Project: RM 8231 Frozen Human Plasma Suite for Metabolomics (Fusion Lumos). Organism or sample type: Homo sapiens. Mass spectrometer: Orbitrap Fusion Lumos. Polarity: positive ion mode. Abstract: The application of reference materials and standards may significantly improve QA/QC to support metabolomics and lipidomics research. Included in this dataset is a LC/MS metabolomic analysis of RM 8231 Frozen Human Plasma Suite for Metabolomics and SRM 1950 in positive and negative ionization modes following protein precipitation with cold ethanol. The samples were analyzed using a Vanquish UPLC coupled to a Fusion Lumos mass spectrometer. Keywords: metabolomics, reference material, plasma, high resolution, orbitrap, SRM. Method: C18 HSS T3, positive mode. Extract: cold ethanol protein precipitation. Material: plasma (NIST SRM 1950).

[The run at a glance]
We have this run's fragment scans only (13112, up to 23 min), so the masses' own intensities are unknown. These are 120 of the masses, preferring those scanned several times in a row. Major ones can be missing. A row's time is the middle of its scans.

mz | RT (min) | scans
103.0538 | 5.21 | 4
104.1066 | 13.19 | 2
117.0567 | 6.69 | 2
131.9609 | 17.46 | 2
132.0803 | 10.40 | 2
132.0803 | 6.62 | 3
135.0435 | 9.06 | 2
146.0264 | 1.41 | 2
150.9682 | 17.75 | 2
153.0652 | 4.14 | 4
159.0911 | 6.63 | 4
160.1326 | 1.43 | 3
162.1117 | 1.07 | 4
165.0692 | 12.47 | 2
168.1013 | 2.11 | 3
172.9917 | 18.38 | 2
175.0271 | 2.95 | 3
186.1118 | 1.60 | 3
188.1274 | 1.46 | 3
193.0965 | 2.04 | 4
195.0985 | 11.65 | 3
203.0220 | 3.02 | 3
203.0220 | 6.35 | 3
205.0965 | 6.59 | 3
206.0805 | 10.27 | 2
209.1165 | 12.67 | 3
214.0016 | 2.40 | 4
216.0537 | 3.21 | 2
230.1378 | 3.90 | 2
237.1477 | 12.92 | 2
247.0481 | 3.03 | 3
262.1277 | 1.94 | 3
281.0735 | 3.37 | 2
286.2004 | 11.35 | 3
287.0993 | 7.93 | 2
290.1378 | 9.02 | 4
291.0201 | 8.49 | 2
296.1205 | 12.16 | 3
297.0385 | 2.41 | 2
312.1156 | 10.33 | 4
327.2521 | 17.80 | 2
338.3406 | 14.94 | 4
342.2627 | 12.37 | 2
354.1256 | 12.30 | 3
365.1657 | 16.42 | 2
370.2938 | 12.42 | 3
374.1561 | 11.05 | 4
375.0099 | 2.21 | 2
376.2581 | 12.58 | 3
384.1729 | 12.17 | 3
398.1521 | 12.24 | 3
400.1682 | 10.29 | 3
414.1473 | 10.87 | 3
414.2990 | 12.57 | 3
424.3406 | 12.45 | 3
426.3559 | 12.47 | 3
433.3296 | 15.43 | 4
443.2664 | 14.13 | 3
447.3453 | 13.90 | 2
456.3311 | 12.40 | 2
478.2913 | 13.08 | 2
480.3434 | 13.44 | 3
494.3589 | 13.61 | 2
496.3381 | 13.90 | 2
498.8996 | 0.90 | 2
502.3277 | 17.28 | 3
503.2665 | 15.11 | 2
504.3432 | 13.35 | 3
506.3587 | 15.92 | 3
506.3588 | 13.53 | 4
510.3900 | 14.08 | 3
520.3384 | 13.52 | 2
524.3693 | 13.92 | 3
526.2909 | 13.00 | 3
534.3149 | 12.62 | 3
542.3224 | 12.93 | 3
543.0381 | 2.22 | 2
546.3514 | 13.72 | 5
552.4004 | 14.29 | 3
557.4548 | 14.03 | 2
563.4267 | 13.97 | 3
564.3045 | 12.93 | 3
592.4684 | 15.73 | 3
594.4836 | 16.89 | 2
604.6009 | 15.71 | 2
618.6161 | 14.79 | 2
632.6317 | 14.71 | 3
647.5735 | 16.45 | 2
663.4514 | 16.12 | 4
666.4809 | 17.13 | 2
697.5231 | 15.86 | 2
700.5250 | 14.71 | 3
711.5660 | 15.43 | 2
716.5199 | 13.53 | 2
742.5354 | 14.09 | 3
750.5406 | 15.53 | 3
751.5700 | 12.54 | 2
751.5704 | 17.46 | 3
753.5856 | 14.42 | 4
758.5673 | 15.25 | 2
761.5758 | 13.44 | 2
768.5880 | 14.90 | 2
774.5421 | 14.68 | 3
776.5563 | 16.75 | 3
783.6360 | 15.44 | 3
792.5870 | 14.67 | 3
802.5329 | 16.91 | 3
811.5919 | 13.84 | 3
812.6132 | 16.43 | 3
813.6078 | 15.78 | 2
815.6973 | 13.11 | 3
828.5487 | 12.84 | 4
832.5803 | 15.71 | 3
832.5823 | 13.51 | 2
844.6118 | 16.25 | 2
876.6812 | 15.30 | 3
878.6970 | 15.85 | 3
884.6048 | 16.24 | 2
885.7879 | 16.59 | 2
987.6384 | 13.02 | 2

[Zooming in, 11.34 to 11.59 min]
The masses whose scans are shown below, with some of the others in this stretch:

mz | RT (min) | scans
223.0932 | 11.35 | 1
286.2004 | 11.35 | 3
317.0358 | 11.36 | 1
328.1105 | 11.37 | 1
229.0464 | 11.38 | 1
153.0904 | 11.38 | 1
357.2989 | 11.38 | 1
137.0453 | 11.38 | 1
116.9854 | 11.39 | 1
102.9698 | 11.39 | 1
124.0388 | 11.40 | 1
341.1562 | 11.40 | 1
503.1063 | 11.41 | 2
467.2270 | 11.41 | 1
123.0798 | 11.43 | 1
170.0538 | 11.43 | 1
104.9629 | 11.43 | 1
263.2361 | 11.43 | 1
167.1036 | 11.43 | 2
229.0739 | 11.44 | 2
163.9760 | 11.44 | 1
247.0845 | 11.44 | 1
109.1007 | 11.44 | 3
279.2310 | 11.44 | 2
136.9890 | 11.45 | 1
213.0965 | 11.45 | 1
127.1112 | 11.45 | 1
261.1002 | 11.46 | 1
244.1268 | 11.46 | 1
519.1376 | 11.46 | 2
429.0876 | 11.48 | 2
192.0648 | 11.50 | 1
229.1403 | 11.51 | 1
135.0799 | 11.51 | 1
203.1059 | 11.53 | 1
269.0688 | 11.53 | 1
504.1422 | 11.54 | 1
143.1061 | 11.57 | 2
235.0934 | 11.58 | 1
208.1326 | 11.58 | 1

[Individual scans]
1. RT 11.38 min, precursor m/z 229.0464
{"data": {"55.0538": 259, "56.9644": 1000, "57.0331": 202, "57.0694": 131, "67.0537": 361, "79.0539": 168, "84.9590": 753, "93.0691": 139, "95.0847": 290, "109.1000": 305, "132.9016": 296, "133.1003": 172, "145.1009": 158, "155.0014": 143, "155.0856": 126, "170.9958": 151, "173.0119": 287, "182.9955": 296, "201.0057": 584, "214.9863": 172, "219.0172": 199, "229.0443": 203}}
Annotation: Ion formula C11H10NaO4+; adduct and structure open. This ion alone may not settle the call. Much of the strong signal is not assigned to this ion.

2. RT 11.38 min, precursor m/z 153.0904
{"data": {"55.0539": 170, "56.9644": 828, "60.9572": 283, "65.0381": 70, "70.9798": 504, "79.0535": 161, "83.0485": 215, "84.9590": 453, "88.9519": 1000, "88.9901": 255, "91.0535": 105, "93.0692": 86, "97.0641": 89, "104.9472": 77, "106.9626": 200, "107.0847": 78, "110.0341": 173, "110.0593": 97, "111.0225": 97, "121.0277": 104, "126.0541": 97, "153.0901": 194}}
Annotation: Ion C9H13O2+, likely [M+H]+ of C9H12O2; structure open. Much of the strong signal is not assigned to this ion.

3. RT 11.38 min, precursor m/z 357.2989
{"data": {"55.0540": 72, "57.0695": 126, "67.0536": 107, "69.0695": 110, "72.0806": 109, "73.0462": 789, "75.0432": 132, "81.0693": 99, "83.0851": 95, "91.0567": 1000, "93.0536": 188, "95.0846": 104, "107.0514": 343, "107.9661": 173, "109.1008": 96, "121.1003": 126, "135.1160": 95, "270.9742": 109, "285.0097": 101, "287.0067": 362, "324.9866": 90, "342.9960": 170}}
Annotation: Tentative composition C21H41O4+. Much of the strong signal is not assigned to this ion.

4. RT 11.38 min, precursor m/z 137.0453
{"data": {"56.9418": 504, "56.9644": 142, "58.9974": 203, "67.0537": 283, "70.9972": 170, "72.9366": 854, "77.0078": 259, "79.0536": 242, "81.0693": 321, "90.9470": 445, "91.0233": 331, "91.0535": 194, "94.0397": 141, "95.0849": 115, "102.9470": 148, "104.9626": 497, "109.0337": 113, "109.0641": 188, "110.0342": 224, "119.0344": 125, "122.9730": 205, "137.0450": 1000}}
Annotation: Ion formula C5H5N4O+; adduct and structure open. Much of the strong signal is not assigned to this ion.

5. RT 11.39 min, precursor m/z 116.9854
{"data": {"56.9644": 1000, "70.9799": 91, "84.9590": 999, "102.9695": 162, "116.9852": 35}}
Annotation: Reads as inorganic or metal-containing ion. (p = 0.80)

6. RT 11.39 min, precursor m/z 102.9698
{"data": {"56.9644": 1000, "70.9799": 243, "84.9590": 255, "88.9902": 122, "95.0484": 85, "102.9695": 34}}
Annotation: Likely calcium adduct ion: CaCH3O3+. (p = 0.91)

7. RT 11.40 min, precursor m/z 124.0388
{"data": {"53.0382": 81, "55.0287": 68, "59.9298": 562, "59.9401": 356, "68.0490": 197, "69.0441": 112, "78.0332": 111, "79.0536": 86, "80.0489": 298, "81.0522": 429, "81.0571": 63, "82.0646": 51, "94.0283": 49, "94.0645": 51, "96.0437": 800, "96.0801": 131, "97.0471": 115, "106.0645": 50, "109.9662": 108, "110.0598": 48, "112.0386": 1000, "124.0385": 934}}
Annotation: Peaks explained: 96.0437 C5H6NO+, 94.0283 C5H4NO+, 80.0489 C5H6N+, 78.0332 C5H4N+, 68.0490 C4H6N+, 53.0382 C4H5+. Ion C6H6NO2+, likely [M+H]+ of C6H5NO2; structure open. (p = 0.72).
Ranked candidates for C6H5NO2 [M+H]+:
- nicotinic acid, O=C(O)c1cccnc1, p=0.22
- 5-hydroxypyridine-2-carbaldehyde, O=Cc1ccc(O)cn1, p=0.11
- other, p=0.67

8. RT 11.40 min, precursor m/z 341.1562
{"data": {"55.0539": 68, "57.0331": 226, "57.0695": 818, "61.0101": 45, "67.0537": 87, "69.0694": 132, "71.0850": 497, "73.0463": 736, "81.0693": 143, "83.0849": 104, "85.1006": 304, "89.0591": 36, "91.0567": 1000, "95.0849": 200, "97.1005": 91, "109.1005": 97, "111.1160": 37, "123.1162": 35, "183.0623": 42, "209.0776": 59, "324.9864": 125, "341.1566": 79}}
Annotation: Tentative composition C15H26NaO7+. This spectrum alone may not be enough to confirm it. (p = 0.54)

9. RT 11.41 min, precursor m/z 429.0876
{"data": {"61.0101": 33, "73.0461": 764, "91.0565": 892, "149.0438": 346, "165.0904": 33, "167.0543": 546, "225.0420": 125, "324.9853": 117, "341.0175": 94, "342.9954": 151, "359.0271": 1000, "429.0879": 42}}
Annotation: Reads as siloxane background ion. (p = 0.95)

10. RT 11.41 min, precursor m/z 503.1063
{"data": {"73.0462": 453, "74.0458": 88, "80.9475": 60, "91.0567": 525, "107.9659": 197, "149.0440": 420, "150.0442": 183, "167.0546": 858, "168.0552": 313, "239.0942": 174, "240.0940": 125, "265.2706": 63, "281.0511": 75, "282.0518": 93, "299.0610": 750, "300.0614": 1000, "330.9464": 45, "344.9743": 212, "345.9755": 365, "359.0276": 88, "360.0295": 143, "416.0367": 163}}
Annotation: Reads as siloxane background ion. (p = 0.95)

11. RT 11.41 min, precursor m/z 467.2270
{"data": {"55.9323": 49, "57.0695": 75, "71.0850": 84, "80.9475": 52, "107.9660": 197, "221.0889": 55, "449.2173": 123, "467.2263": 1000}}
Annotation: Fragments with one fitting formula: 71.0850 C5H11+, 57.0695 C4H9+.

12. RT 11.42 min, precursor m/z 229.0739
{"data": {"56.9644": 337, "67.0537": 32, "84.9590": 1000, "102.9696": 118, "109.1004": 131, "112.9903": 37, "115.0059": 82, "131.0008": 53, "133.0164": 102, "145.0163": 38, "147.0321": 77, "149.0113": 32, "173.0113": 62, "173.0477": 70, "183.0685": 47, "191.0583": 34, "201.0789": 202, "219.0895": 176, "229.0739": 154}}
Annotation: Likely calcium adduct ion: CaC9H17O4+. (p = 0.57)

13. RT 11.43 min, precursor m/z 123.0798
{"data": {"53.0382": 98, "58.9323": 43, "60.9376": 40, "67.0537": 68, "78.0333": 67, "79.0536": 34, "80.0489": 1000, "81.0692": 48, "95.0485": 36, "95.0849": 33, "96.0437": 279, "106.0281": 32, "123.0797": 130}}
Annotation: Tentative composition C8H11O+. This ion alone may not settle the call. Much of the strong signal is not assigned to this ion.

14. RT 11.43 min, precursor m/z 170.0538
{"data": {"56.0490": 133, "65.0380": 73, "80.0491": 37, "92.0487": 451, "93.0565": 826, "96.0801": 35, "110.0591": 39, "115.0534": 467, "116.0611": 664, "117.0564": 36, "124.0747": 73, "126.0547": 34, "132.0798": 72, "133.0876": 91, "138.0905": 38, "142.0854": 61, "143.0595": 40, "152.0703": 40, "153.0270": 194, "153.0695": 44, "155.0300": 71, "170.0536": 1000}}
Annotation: Losses from the precursor: NH3 to 153.0270. Fragments with one fitting formula: 92.0487 C6H6N+, 56.0490 C3H6N+.

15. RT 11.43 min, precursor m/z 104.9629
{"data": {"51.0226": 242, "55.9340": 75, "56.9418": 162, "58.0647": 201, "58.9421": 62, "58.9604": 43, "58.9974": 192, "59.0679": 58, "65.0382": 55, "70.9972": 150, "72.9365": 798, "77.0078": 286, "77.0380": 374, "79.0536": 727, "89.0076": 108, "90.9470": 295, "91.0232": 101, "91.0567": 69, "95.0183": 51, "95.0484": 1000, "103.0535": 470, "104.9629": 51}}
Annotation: Losses from the precursor: CH4O to 72.9365.

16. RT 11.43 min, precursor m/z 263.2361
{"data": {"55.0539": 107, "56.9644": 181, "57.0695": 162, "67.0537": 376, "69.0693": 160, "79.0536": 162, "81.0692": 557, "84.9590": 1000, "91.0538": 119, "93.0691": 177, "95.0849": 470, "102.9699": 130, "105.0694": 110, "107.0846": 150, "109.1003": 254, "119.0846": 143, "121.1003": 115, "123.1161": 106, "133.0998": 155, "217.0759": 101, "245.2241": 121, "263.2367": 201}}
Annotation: Ion formula C18H31O+; adduct and structure open. (p = 1.00)

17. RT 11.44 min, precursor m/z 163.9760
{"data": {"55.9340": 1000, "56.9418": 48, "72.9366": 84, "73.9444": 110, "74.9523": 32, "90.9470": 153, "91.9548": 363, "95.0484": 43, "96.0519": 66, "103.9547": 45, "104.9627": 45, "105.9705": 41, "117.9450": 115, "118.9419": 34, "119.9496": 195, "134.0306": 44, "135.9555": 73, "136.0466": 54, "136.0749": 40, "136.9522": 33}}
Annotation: Reads as inorganic or metal-containing ion. (p = 0.80)

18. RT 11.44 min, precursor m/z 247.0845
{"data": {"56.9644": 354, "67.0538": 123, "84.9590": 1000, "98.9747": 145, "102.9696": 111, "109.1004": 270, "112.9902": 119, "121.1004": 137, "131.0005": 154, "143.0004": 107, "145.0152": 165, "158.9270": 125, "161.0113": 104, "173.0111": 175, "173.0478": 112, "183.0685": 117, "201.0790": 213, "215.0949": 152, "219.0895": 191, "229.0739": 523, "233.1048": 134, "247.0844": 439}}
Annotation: Likely calcium adduct ion: CaC9H19O5+. (p = 0.56)

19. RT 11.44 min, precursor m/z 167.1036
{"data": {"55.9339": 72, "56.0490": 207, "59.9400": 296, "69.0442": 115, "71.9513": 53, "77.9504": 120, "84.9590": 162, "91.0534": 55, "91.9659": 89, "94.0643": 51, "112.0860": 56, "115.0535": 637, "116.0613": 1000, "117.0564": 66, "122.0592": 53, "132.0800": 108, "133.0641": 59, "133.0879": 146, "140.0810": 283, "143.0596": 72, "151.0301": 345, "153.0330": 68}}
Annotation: Fragments with one fitting formula: 140.0810 C6H10N3O+, 122.0592 C7H8NO+, 112.0860 C5H10N3+, 94.0643 C6H8N+, 91.0534 C7H7+.

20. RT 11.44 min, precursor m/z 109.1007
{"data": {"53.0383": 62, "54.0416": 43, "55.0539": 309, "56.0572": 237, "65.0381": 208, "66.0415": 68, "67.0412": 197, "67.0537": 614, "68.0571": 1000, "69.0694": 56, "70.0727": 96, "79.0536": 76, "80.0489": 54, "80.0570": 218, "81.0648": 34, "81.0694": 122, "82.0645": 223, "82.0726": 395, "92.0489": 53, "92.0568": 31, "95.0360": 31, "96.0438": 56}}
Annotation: Ion formula C8H13+; adduct and structure open. This scan alone may not settle the call. Much of the strong signal is not assigned to this ion.

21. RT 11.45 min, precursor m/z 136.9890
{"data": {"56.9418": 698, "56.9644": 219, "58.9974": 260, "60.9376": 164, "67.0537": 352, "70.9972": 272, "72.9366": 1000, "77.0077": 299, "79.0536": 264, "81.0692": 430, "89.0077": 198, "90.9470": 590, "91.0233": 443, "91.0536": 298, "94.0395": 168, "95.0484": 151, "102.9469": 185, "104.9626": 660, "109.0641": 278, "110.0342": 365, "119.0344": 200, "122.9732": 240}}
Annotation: Likely iron adduct ion: FeC2H9O3+. (p = 0.97)

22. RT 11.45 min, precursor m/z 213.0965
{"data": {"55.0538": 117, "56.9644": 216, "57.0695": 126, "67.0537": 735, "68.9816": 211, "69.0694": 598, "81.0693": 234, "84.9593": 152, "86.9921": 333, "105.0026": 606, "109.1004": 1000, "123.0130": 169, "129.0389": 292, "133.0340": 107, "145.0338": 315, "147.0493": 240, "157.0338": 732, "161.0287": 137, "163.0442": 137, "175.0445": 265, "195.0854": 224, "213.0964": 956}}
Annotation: Losses from the precursor: H2O to 195.0854, C4H8 to 157.0338, C5H8 to 145.0338.

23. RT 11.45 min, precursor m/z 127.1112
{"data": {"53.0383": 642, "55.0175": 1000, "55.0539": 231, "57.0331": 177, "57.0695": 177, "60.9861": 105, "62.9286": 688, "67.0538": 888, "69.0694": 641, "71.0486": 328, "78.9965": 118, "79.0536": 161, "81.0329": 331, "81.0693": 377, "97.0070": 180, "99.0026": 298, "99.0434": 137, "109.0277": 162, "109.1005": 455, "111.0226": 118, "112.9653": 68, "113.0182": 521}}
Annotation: Ion C8H15O+, likely [M+H]+ of C8H14O; structure open. (p = 0.82)

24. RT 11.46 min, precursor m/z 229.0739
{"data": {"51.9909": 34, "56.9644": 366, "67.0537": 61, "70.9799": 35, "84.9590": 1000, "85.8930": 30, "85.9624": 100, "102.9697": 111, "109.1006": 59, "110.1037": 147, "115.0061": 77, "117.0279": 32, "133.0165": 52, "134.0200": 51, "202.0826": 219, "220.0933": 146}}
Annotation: Fragments with one fitting formula: 109.1006 C8H13+, 67.0537 C5H7+.

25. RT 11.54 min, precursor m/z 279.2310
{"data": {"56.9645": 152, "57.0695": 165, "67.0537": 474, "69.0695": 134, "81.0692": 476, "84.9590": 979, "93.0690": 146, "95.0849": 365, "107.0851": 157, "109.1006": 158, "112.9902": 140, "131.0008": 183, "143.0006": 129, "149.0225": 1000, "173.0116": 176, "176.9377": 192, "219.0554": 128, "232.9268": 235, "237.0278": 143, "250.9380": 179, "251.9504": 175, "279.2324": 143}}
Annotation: Peaks explained: 95.0849 C7H11+, 81.0692 C6H9+, 67.0537 C5H7+. Tentative composition C18H31O2+. Much of the strong signal is not assigned to this ion.

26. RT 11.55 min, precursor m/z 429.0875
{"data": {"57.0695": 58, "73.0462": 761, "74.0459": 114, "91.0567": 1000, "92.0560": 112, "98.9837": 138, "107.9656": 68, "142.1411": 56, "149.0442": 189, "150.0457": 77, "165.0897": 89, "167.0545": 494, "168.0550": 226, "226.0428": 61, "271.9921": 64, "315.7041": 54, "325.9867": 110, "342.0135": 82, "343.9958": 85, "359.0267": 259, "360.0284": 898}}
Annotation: Reads as siloxane background ion. This scan alone may not settle the call. (p = 0.93)

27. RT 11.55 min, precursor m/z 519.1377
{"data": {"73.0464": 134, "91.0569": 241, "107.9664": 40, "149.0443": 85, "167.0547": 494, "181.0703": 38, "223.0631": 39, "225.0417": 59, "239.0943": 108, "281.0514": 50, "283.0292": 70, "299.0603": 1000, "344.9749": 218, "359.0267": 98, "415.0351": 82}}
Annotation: Reads as siloxane background ion. (p = 0.95)

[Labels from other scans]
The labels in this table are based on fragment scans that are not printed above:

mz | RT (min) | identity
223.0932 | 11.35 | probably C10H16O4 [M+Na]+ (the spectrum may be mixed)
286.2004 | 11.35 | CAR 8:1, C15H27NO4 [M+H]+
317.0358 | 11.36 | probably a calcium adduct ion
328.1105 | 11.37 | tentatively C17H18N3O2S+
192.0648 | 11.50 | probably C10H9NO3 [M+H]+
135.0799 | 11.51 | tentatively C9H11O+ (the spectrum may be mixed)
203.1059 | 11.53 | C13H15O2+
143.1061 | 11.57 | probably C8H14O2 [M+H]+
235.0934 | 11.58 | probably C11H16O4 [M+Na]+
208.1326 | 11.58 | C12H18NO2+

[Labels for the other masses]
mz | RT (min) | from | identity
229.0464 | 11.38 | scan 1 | probably C11H10NaO4+ (the spectrum may be mixed)
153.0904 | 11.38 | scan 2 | probably C9H12O2 [M+H]+ (the spectrum may be mixed)
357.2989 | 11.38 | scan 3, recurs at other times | tentatively C21H41O4+ (the spectrum may be mixed) (perhaps background, or a peak's tail)
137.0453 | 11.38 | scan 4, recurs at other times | probably C5H5N4O+ (the spectrum may be mixed) (perhaps background, or a peak's tail)
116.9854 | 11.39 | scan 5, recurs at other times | probably an inorganic or metal-containing ion (perhaps background, or a peak's tail)
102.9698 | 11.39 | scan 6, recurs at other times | probably a calcium adduct ion (perhaps background, or a peak's tail)
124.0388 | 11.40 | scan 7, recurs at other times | probably C6H5NO2 [M+H]+ (perhaps background, or a peak's tail)
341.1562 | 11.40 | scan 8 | tentatively C15H26NaO7+
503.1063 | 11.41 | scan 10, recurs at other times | probably a siloxane background ion (perhaps background, or a peak's tail)
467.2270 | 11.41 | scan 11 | not assigned
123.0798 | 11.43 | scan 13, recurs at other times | tentatively C8H11O+ (the spectrum may be mixed) (perhaps background, or a peak's tail)
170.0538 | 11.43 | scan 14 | not assigned
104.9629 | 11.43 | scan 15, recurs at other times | not assigned (perhaps background, or a peak's tail)
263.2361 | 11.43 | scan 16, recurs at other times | C18H31O+ (perhaps background, or a peak's tail)
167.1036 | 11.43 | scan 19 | not assigned
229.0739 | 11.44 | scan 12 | probably a calcium adduct ion
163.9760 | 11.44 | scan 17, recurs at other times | probably an inorganic or metal-containing ion (perhaps background, or a peak's tail)
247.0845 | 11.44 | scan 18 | probably a calcium adduct ion
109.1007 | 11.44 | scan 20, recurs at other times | probably C8H13+ (the spectrum may be mixed) (perhaps background, or a peak's tail)
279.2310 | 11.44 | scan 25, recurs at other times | tentatively C18H31O2+ (the spectrum may be mixed) (perhaps background, or a peak's tail)
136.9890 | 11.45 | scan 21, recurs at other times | probably an iron adduct ion (perhaps background, or a peak's tail)
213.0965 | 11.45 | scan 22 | not assigned
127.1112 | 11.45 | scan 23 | probably C8H14O [M+H]+
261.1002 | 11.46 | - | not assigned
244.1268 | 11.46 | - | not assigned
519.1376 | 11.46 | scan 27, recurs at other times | probably a siloxane background ion (perhaps background, or a peak's tail)
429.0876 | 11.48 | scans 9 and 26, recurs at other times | probably a siloxane background ion (perhaps background, or a peak's tail)
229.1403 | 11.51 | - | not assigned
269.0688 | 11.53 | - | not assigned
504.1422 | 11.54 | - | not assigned